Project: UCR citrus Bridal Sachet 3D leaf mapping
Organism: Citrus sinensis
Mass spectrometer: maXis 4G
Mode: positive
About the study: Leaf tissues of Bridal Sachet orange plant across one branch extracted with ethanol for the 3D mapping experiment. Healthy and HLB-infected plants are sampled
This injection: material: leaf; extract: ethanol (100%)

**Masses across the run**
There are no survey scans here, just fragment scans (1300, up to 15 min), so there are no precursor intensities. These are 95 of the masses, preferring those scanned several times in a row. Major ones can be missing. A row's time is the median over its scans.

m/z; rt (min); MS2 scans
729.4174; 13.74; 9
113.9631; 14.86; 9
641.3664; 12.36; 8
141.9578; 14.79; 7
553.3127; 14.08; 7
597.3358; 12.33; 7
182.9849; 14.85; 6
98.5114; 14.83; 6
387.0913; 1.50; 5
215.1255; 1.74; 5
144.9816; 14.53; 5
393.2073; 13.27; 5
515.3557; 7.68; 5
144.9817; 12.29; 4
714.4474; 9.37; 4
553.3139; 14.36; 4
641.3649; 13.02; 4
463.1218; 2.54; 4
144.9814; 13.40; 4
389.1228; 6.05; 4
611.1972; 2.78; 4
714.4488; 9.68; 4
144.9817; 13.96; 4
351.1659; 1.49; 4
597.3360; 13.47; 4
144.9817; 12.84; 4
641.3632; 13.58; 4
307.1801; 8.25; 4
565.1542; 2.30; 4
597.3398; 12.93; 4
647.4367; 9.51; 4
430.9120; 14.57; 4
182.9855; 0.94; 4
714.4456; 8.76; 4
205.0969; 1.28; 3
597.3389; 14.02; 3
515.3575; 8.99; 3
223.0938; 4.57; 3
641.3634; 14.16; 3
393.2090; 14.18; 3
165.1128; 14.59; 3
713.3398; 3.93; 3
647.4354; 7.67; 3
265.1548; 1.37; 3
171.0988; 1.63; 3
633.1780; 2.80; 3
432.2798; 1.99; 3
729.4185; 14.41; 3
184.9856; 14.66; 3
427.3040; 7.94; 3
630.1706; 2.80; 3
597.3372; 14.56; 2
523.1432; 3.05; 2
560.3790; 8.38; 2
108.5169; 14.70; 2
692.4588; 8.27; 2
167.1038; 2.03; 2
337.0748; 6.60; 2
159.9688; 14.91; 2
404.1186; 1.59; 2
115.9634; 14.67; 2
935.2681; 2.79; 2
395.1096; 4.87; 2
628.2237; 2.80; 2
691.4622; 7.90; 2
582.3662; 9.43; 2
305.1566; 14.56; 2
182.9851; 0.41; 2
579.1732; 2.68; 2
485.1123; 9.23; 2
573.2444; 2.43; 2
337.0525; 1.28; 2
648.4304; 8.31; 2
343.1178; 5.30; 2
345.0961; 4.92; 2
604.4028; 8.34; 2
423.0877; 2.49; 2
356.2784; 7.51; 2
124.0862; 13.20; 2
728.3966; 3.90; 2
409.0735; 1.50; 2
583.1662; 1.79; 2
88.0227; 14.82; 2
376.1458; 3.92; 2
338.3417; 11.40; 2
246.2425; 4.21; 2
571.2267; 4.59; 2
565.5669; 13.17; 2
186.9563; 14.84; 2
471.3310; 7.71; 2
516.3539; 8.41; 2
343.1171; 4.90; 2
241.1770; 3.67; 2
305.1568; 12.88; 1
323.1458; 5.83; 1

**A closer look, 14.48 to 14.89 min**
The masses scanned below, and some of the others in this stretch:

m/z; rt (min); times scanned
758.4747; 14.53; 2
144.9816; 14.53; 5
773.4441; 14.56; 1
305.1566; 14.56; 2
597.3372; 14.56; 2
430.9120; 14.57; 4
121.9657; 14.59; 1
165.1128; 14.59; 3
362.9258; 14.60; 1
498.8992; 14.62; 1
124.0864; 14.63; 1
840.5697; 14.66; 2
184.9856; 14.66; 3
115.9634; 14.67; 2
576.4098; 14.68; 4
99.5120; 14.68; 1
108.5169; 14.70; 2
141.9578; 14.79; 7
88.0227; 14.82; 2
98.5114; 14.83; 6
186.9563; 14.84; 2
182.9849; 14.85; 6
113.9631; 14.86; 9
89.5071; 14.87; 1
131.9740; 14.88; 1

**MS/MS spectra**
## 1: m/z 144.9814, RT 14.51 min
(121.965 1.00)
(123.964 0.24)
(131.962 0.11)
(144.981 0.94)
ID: Likely inorganic or metal-containing ion. (p = 0.80)

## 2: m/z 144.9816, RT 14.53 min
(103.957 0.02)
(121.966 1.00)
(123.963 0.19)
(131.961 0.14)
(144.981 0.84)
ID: Likely inorganic or metal-containing ion. (p = 0.80)

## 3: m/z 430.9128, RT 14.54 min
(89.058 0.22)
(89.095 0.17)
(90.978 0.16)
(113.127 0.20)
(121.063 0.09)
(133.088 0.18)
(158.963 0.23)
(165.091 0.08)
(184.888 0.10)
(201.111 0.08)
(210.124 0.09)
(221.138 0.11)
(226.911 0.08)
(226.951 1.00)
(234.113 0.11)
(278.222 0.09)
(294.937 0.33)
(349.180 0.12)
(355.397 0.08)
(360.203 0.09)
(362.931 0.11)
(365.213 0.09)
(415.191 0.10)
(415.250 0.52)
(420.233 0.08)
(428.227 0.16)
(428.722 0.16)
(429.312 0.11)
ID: Likely salt cluster ion. This scan alone may not settle the call. (p = 0.78)

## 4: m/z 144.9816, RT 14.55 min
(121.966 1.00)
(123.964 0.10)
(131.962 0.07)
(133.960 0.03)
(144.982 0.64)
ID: Likely inorganic or metal-containing ion. (p = 0.80)

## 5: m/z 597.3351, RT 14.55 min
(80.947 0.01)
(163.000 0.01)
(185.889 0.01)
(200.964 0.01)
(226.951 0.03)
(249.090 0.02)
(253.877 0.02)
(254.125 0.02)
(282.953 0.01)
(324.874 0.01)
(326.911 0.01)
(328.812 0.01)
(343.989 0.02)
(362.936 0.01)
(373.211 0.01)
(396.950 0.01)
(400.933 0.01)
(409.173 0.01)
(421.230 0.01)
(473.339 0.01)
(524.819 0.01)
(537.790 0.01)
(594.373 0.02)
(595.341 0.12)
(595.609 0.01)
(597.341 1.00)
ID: Best ion formula, uncertain: C30H54KO9+. This ion alone may not settle the call.

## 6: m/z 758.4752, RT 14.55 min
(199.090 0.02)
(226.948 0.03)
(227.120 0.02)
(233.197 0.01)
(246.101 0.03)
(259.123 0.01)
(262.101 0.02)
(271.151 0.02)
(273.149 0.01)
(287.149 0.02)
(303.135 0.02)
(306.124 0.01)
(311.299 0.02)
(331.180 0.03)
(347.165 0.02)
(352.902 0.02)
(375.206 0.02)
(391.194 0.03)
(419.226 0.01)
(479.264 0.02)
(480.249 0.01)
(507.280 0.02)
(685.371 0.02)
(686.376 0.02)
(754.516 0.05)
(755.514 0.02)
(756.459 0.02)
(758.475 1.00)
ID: The ion is C32H72NO18+. This ion alone may not settle the call.

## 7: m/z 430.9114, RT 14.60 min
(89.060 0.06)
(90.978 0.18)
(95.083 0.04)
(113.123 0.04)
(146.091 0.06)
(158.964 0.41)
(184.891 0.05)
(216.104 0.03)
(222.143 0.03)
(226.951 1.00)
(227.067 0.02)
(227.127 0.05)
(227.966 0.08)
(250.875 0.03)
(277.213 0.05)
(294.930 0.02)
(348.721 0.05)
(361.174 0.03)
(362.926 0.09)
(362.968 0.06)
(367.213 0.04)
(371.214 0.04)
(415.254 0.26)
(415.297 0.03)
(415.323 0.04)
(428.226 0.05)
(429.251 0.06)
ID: Likely salt cluster ion. (p = 0.80)

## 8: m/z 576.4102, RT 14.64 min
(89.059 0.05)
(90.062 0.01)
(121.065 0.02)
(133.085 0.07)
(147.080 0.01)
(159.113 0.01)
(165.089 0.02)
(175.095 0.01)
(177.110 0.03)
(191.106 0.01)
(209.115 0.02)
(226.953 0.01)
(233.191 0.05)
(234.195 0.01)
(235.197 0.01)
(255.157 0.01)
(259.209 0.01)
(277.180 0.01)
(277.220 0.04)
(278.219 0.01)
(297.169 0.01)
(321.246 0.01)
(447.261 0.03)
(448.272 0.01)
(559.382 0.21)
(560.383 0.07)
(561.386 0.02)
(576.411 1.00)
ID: Likely Anapoe-X-114, CC(C)(C)CC(C)(C)c1ccc(OCCOCCOCCOCCOCCOCCOCCOCCO)cc1 (C30H54O9, [M+NH4]+). (p = 0.74). Class: Benzene and substituted derivatives.
Annotated peaks: 89.059 = C4H9O2+ from *CCOCCO; 121.065 = C8H9O+; 133.085 = C6H13O3+ from *CCOCCOCCO; 147.080 = C10H11O+; 165.089 = C10H13O2+; 177.110 = C8H17O4+ from *CCOCCOCCOCCO; 209.115 = C12H17O3+; 447.261 = C22H39O9+ from *c1ccc(OCCOCCOCCOCCOCCOCCOCCOCCO)cc1; 559.382 = C30H55O9+ (loss of NH3); 576.411 = precursor
Possible structures for C30H54O9 [M+NH4]+ (probability): 0.74 Anapoe-X-114, CC(C)(C)CC(C)(C)c1ccc(OCCOCCOCCOCCOCCOCCOCCOCCO)cc1; 0.04 CCCCCCCCc1ccc(OCCOCCOCCOCCOCCOCCOCCOCCO)cc1; 0.22 something else

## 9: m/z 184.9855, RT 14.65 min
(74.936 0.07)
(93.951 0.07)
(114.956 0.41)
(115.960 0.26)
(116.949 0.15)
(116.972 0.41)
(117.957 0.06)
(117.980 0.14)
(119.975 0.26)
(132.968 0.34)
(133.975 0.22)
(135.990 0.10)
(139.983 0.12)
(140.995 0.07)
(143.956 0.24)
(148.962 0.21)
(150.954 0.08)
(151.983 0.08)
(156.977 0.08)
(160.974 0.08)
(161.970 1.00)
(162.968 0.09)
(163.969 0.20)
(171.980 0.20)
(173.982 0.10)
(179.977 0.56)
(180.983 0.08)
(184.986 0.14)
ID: Likely inorganic or metal-containing ion. This scan alone may not settle the call. (p = 0.78)

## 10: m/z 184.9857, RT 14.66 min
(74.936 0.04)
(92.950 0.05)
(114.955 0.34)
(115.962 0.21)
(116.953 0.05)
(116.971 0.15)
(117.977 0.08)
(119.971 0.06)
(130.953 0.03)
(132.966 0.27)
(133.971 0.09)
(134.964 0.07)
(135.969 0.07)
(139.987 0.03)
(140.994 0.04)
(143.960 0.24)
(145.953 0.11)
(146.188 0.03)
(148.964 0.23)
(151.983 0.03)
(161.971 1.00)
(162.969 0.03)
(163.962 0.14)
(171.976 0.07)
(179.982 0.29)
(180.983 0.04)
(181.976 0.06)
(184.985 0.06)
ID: Likely inorganic or metal-containing ion. (p = 0.80)

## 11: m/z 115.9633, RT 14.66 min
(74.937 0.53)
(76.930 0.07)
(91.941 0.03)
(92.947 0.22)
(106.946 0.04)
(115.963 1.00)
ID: Likely inorganic or metal-containing ion. This scan alone may not settle the call. (p = 0.75)

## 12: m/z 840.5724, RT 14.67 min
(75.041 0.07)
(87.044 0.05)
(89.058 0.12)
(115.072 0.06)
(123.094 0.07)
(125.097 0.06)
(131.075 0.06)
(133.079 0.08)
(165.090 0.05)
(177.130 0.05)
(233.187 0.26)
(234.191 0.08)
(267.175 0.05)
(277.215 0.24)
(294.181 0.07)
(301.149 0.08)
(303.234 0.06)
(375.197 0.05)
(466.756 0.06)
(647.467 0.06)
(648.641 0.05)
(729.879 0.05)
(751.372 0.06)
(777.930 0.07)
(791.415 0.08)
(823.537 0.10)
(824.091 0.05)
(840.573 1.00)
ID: Best ion formula, uncertain: C42H82NO15+. This spectrum alone may not be enough to confirm it. (p = 0.52).
Annotated peaks: 87.044 = C4H7O2+; 89.058 = C4H9O2+; 125.097 = C8H13O+; 165.090 = C10H13O2+; 267.175 = C19H23O+; 277.215 = C18H29O2+; 301.149 = C11H25O9+; 647.467 = C35H67O10+; 823.537 = C42H79O15+ (loss of NH3); 840.573 = precursor
Possible structures for C42H78O15 [M+NH4]+ (probability): 0.16 Triton X-100.14, CC(C)(C)CC(C)(C)c1ccc(OCCOCCOCCOCCOCCOCCOCCOCCOCCOCCOCCOCCOCCOCCO)cc1; 0.09 CCCCCCCCc1ccc(OCCOCCOCCOCCOCCOCCOCCOCCOCCOCCOCCOCCOCCOCCO)cc1; 0.75 something else

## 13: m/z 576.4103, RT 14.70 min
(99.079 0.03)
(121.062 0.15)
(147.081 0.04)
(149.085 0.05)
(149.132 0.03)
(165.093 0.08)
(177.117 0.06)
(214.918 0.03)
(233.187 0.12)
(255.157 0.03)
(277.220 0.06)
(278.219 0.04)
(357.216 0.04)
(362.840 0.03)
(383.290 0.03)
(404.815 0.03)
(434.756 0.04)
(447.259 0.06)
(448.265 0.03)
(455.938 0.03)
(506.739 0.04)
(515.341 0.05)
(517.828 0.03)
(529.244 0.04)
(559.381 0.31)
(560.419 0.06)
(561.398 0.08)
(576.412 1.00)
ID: The ion is C30H58NO9+. This scan alone may not settle the call.

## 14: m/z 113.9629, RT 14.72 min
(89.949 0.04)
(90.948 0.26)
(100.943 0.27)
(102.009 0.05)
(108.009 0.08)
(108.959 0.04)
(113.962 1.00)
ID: Likely inorganic or metal-containing ion. (p = 0.80)

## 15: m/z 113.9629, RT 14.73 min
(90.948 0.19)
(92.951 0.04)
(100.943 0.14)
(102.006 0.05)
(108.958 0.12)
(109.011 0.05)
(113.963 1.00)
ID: Likely inorganic or metal-containing ion. (p = 0.80)

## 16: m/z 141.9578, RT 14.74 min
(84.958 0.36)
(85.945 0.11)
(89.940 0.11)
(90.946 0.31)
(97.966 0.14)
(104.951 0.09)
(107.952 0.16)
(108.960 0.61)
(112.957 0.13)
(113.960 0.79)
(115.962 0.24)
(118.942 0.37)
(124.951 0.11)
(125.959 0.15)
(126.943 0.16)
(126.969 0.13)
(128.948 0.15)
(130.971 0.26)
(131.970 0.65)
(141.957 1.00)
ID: Likely inorganic or metal-containing ion. (p = 0.80)

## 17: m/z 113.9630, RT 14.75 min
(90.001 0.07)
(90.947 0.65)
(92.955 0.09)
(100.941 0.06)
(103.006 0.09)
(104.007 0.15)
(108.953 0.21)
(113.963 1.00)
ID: Reads as iron adduct ion (FeC2H4NO+). This scan alone may not settle the call. (p = 0.94)

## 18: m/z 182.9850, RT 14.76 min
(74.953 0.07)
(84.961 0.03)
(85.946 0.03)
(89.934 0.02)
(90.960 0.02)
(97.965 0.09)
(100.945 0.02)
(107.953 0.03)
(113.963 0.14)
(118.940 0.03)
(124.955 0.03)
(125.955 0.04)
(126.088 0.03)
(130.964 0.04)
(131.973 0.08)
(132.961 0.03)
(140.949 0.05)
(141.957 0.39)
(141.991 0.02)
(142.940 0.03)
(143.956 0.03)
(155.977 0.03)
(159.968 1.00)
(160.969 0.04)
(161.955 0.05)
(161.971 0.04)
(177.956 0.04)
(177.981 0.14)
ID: Likely inorganic or metal-containing ion. (p = 0.80)

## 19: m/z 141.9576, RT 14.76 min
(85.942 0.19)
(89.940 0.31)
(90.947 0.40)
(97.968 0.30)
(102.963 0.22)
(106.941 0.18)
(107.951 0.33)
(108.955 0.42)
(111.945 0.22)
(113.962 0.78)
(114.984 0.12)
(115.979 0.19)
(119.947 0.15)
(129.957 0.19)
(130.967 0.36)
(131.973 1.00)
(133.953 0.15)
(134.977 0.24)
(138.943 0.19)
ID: Likely inorganic or metal-containing ion. (p = 0.80)

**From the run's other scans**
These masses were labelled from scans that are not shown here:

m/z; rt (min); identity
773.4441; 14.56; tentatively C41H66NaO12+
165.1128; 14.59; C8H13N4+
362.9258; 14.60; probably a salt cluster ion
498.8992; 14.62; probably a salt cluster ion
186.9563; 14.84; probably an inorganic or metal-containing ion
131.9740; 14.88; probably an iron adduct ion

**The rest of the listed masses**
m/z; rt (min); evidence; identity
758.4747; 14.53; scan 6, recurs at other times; probably C32H72NO18+ (perhaps background, or a peak's tail)
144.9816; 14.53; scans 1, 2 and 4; probably an inorganic or metal-containing ion
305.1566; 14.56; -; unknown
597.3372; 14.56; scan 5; tentatively C30H54KO9+
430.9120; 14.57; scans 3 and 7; probably a salt cluster ion
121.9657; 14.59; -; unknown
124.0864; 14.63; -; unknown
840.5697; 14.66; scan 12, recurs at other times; tentatively C42H82NO15+ (perhaps background, or a peak's tail)
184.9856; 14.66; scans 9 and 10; probably an inorganic or metal-containing ion
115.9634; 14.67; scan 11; probably an inorganic or metal-containing ion
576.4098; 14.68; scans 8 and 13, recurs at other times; likely Anapoe-X-114, C30H54O9 [M+NH4]+, usually a lab contaminant (perhaps background, or a peak's tail)
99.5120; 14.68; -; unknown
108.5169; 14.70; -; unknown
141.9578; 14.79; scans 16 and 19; probably an inorganic or metal-containing ion
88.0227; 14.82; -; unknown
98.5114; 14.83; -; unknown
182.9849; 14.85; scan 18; probably an inorganic or metal-containing ion
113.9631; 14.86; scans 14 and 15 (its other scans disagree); probably an inorganic or metal-containing ion
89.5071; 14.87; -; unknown